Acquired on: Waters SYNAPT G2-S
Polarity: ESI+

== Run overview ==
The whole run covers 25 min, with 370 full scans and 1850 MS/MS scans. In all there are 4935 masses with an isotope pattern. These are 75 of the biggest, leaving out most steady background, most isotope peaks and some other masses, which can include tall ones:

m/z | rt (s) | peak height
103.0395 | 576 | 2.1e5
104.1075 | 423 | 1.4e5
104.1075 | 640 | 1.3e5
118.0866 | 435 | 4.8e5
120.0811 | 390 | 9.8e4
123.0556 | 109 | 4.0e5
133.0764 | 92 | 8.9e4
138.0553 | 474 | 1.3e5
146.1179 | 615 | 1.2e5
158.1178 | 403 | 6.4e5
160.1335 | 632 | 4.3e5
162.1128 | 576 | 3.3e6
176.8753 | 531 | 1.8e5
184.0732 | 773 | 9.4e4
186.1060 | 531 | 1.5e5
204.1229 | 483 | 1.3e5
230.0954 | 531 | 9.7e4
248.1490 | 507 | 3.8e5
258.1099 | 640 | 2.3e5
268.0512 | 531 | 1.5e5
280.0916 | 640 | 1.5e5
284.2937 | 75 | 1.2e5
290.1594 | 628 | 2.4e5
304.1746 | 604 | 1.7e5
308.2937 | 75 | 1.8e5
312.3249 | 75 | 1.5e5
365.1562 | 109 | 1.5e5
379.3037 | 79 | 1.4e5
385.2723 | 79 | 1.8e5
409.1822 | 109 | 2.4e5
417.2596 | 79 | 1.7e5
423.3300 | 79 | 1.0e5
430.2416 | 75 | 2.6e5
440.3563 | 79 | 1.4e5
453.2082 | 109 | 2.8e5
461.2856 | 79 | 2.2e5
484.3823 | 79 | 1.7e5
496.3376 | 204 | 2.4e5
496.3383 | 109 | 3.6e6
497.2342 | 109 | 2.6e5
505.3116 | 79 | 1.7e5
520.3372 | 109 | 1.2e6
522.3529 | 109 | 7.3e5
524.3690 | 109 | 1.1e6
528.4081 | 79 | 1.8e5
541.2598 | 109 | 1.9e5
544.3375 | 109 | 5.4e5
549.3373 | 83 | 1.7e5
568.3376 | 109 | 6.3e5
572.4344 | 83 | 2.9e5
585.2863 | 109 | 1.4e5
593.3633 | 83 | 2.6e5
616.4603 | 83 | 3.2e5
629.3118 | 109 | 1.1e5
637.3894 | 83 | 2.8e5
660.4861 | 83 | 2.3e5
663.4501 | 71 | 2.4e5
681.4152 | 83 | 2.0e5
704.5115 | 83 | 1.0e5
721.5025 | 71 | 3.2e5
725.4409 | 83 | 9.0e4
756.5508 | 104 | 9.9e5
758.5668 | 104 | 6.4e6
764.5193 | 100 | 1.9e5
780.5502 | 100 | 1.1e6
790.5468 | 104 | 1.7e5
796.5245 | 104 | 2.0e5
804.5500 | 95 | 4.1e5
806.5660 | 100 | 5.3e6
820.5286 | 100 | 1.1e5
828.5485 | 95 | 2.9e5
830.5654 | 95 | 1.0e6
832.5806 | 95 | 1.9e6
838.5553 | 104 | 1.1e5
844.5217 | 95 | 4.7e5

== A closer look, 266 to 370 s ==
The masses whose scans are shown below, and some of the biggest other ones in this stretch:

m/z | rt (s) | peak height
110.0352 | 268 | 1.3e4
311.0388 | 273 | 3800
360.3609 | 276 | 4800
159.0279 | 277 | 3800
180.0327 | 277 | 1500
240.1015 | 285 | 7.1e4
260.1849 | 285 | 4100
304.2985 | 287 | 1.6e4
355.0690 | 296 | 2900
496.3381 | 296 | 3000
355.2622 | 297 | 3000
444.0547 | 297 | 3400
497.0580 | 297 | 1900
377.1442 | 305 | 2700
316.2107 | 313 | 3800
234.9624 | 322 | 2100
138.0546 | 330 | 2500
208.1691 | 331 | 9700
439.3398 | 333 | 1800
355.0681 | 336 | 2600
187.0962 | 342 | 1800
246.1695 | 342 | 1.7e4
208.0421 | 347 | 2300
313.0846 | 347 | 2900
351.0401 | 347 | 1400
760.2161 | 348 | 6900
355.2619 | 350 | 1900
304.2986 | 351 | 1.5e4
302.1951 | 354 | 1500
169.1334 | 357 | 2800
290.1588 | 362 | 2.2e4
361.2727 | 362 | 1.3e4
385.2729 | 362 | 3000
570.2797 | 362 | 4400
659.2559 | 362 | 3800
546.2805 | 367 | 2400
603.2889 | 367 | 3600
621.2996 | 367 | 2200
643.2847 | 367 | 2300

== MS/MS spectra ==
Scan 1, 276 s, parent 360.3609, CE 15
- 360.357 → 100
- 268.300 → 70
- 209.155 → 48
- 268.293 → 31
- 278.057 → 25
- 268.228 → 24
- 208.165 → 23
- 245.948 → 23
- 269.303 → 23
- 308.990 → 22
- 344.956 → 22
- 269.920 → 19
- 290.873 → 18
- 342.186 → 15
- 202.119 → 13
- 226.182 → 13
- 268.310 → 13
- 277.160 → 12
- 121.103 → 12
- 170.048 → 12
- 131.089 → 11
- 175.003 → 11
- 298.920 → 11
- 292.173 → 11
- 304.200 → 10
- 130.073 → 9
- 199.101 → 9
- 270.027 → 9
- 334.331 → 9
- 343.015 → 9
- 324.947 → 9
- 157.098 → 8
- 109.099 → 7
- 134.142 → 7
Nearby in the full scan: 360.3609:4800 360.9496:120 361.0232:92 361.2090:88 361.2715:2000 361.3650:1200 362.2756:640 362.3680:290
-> Tentatively Cetalkonium, CCCCCCCCCCCCCCCC[N+](C)(C)Cc1ccccc1 or a related isomer (C25H46N, [M]+). Much of the strong signal is not assigned to this ion.

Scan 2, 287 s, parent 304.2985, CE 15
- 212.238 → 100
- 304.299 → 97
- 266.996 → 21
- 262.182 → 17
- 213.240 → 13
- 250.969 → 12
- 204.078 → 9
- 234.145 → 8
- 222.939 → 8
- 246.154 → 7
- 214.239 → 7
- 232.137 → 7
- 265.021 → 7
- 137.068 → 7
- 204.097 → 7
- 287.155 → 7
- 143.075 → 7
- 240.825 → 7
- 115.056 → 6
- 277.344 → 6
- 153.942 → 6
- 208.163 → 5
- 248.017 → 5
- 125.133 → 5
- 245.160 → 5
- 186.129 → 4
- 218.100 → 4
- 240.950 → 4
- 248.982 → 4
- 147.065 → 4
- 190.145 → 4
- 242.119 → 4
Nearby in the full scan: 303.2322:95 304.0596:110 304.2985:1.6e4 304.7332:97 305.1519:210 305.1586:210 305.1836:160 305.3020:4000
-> Tentatively Benzododecinium, CCCCCCCCCCCC[N+](C)(C)Cc1ccccc1 or a related isomer (C21H38N, [M]+). (p = 0.52). Class: Benzene and substituted derivatives.
Peak formulas, by exact mass:
304.299: C21H38N+ precursor
212.238: C14H30N+
125.133: C9H17+

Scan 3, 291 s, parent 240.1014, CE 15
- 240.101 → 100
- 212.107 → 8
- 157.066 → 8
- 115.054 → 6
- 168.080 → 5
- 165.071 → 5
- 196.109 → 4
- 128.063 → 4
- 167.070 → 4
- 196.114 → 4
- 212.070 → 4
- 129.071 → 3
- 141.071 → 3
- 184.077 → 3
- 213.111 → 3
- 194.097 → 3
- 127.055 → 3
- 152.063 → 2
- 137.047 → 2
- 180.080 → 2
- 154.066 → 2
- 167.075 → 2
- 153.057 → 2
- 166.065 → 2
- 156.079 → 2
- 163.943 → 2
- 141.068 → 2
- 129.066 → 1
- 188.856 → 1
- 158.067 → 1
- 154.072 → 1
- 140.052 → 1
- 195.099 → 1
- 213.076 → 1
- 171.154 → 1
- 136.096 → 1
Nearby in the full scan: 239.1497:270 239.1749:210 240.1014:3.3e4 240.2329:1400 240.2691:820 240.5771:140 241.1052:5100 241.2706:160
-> Ion C15H14NO2+; neutral C15H13NO2, RDBE 10; structure open.
Peak formulas, by exact mass:
240.101: C15H14NO2+ precursor
212.107: C14H14NO+
212.070: C13H10NO2+
196.114: C14H14N+
194.097: C14H12N+
184.077: C12H10NO+
180.080: C13H10N+
168.080: C12H10N+
166.065: C12H8N+
165.071: C13H9+
157.066: C11H9O+
154.066: C11H8N+
153.057: C11H7N+•
152.063: C12H8+•
141.071: C11H9+
137.047: C7H7NO2+•
129.071: C10H9+
128.063: C10H8+•
127.055: C10H7+
115.054: C9H7+

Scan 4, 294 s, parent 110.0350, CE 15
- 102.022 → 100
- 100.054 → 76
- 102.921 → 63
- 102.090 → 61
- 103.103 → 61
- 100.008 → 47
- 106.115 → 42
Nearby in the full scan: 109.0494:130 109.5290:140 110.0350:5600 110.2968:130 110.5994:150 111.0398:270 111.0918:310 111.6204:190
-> Ion formula probably C4H4N3O+. May be an in-source fragment. Much of the strong signal is not assigned to this ion.

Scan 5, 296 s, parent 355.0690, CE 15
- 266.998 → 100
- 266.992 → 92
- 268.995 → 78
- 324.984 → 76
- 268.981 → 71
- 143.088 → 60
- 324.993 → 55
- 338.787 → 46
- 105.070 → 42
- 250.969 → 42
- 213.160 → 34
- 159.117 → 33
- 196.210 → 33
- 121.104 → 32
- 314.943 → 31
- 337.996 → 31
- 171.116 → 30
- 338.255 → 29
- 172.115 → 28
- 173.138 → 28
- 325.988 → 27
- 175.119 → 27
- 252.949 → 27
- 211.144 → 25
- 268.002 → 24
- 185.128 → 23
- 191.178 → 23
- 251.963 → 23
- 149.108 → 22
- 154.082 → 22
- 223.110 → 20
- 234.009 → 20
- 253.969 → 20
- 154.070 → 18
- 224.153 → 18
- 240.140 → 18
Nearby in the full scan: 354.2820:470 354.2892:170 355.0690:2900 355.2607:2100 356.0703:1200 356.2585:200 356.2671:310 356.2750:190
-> Fragments with one fitting formula: 105.070 C8H9+. No confident formula. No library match. The spectrum may be mixed.

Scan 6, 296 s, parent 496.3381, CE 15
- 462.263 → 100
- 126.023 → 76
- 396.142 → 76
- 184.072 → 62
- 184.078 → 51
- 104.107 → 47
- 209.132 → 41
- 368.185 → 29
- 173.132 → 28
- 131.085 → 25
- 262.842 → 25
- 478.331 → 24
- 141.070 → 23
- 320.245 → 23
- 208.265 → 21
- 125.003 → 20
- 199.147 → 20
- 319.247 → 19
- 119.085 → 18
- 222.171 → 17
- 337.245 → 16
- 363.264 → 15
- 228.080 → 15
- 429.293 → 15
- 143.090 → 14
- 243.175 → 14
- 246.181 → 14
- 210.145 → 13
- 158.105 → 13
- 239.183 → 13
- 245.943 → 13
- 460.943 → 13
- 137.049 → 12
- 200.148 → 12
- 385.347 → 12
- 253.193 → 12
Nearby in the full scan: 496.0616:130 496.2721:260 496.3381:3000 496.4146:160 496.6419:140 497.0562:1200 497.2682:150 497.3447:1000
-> [M+H]+ of LPC 16:0, C24H50NO7P (rule-based lipid annotation).
Peak formulas, by exact mass:
478.331: C24H49NO6P+
368.185: C15H31NO7P+
363.264: C19H40O4P+
253.193: C12H30O3P+
243.175: C17H23O+
222.171: C10H24NO4+
209.132: C16H17+
184.072: C5H15NO4P+
173.132: C13H17+
141.070: C11H9+
131.085: C10H11+
104.107: C5H14NO+

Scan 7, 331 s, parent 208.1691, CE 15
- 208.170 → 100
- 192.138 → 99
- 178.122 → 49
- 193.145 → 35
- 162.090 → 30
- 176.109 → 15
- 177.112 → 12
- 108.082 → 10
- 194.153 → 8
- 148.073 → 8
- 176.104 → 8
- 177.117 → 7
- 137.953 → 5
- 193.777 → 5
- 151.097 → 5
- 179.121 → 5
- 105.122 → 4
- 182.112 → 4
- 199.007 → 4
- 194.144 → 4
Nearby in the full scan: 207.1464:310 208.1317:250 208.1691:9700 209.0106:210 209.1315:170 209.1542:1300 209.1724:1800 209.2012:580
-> Likely formula C13H21NO ([M+H]+, ion C13H22NO+). This scan alone may not settle the call. (p = 0.71).
Peak formulas, by exact mass:
208.170: C13H22NO+ precursor
193.145: C12H19NO+•
192.138: C12H18NO+
178.122: C11H16NO+
108.082: C7H10N+

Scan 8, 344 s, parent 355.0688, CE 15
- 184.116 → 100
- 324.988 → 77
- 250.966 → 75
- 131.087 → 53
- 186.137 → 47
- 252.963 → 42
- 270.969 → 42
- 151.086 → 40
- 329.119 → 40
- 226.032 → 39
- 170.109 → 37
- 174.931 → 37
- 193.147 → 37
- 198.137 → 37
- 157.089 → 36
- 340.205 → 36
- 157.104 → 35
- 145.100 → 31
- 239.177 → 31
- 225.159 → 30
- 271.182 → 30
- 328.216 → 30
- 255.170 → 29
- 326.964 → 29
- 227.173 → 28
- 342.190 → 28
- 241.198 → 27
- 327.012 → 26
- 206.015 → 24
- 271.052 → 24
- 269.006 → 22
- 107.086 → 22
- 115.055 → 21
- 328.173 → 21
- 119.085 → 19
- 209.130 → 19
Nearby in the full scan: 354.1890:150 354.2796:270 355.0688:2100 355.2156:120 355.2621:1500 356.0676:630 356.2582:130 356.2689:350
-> Fragments with one fitting formula: 131.087 C10H11+, 115.055 C9H7+, 107.086 C8H11+. No confident formula. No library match. The spectrum may be mixed.

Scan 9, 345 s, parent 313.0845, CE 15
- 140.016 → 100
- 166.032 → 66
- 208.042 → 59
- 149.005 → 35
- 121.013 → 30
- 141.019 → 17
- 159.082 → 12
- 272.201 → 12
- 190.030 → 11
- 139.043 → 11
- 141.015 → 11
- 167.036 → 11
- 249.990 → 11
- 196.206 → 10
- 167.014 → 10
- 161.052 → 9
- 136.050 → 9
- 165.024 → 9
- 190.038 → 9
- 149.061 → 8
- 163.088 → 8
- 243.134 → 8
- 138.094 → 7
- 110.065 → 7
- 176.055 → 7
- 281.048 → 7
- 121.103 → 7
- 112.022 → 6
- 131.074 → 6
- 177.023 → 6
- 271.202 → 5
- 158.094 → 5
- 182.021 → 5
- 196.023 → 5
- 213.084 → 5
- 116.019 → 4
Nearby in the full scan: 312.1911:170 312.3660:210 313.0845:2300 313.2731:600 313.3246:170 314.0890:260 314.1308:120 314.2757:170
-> [M+H]+ of C13H16N2O5S, probably Acetaminophen mercapturate, CC(=O)Nc1ccc(O)c(SCC(NC(C)=O)C(=O)O)c1. (p = 0.71) The spectrum may be mixed.
Peak formulas, by exact mass:
208.042: C10H10NO2S+
177.023: C6H9O4S+
176.055: C6H10NO5+
166.032: C8H8NOS+
149.005: C8H5OS+
140.016: C6H6NOS+
139.043: C4H11O3S+
121.013: C3H5O5+
112.022: C5H6NS+
Possible structures for C13H16N2O5S [M+H]+ (probability):
0.71 Acetaminophen mercapturate, CC(=O)Nc1ccc(O)c(SCC(NC(C)=O)C(=O)O)c1
0.29 none of these

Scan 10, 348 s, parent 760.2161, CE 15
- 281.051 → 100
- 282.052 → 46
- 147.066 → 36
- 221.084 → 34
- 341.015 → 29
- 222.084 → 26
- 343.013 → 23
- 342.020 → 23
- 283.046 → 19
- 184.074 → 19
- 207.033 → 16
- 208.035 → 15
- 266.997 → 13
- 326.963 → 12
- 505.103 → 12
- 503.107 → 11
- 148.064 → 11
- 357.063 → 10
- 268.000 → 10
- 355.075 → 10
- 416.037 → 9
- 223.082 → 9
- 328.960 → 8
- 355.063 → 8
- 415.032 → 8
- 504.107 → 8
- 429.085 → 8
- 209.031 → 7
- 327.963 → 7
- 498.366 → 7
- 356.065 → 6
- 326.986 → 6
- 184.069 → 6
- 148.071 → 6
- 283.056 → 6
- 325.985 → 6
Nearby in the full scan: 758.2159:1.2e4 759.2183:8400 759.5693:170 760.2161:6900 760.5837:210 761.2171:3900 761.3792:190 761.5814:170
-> Reads as siloxane background ion. (p = 0.95)

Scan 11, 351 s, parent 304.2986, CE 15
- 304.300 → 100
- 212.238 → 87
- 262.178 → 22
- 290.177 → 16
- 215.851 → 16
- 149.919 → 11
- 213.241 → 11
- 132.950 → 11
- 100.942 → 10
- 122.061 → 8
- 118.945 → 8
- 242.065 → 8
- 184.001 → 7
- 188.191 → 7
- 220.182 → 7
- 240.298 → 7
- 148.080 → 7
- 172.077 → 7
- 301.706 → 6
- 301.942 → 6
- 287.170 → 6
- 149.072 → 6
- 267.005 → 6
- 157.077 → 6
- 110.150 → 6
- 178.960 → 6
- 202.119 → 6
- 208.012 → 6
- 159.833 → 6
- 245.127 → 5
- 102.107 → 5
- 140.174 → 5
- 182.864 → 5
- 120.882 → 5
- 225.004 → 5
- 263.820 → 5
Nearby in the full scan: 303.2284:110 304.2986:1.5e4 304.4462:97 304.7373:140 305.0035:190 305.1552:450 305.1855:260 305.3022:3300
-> Tentatively Benzododecinium, CCCCCCCCCCCC[N+](C)(C)Cc1ccccc1 or a related isomer (C21H38N, [M]+).

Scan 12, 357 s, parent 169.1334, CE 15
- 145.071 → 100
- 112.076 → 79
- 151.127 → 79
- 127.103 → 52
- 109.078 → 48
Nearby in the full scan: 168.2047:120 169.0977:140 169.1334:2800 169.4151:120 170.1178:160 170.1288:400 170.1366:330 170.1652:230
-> Ion formula probably C9H17N2O+. Much of the strong signal is not assigned to this ion.

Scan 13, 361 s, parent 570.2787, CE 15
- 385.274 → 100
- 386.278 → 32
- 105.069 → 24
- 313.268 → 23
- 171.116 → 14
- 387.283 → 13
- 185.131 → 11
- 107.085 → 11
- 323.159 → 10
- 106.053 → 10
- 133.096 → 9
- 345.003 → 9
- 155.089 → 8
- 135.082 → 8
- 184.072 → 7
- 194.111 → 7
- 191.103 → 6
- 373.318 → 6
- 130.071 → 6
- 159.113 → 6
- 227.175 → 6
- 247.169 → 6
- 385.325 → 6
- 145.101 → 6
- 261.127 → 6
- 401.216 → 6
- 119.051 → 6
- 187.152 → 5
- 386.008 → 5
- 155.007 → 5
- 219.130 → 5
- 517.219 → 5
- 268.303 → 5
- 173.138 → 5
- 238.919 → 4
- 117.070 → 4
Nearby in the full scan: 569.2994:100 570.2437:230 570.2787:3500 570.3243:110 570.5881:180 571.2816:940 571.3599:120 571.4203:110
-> Tentatively the lipid PS 22:4 (C28H46NO10P, [M+H-H2O]+). (p = 0.58).
Peak formulas, by exact mass:
247.169: C16H23O2+
171.116: C13H15+
145.101: C11H13+
135.082: C9H11O+
117.070: C9H9+
107.085: C8H11+
105.069: C8H9+

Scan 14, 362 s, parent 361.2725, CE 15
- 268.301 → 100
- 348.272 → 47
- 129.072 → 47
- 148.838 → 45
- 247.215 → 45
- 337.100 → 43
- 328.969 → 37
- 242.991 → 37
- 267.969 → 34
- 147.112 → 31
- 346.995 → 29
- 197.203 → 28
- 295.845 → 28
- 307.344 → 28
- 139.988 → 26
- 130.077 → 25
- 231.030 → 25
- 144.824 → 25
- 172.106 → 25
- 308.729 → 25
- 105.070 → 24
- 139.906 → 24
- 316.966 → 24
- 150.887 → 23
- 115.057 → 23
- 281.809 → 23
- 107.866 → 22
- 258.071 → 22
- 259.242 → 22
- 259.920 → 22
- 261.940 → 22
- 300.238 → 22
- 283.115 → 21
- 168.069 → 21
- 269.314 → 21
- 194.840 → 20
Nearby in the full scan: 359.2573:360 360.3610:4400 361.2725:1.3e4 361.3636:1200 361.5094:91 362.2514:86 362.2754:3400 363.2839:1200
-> Ion formula probably C23H37O3+. Much of the strong signal is not assigned to this ion.

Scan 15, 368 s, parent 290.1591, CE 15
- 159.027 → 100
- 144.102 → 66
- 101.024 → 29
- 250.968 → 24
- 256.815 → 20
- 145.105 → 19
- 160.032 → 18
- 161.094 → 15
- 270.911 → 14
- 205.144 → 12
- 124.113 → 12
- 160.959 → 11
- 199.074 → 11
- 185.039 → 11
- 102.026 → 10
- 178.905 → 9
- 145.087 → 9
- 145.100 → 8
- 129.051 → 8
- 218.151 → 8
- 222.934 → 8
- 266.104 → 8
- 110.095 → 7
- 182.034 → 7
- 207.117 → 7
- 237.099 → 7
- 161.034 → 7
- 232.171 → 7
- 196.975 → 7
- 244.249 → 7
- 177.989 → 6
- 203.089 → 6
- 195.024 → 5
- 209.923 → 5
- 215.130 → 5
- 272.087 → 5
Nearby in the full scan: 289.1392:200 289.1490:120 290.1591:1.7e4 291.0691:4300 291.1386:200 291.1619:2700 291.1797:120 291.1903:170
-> Ion formula probably C13H24NO6+. This scan alone may not settle the call.

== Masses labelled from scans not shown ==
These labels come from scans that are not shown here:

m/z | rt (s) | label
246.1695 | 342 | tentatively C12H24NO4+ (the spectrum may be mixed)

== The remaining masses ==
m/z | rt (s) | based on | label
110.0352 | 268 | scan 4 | tentatively C4H4N3O+ (the spectrum may be mixed)
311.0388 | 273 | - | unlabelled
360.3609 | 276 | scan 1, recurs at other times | tentatively Cetalkonium or an isomer, C25H46N [M]+ (the spectrum may be mixed), usually a lab contaminant (perhaps background, or a peak's tail)
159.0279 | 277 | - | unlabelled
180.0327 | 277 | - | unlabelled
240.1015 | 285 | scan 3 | C15H14NO2+
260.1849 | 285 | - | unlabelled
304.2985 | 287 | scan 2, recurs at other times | tentatively Benzododecinium or an isomer, C21H38N [M]+, usually a lab contaminant (perhaps background, or a peak's tail)
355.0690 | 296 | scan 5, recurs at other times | unlabelled (perhaps background, or a peak's tail)
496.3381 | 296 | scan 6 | LPC 16:0, C24H50NO7P [M+H]+
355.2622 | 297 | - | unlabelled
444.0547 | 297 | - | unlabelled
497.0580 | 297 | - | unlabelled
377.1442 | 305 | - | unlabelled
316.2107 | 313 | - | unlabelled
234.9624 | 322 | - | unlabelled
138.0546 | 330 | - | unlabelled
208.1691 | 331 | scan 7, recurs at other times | probably C13H21NO [M+H]+ (perhaps background, or a peak's tail)
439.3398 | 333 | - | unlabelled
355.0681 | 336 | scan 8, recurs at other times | unlabelled (perhaps background, or a peak's tail)
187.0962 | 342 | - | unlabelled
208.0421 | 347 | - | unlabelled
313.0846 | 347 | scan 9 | likely Acetaminophen mercapturate, C13H16N2O5S [M+H]+ (the spectrum may be mixed)
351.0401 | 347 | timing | probably [M+K]+ of the molecule that gives 313.0846 (likely Acetaminophen mercapturate)
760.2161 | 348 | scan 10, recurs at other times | probably a siloxane background ion (perhaps background, or a peak's tail)
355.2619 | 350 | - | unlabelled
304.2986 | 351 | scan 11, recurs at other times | tentatively Benzododecinium or an isomer, C21H38N [M]+, usually a lab contaminant (perhaps background, or a peak's tail)
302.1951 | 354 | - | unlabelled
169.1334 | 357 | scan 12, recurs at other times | tentatively C9H17N2O+ (the spectrum may be mixed) (perhaps background, or a peak's tail)
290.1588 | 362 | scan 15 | tentatively C13H24NO6+
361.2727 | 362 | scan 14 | tentatively C23H37O3+ (the spectrum may be mixed)
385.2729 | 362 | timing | probably an in-source fragment of the molecule that gives 570.2797 (tentatively PS 22:4)
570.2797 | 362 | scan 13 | tentatively PS 22:4, C28H46NO10P [M+H-H2O]+
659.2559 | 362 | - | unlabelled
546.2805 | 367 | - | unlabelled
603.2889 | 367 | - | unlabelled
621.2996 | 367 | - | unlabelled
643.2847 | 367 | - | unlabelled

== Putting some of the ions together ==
- At 347 s, 2 masses probably come from one molecule, likely Acetaminophen mercapturate (C13H16N2O5S): 313.0846 [M+H]+ and 351.0401 [M+K]+.
- At 362 s, 2 masses probably come from one molecule, tentatively PS 22:4 (C28H46NO10P): 570.2797 [M+H-H2O]+ and 385.2729 fragment.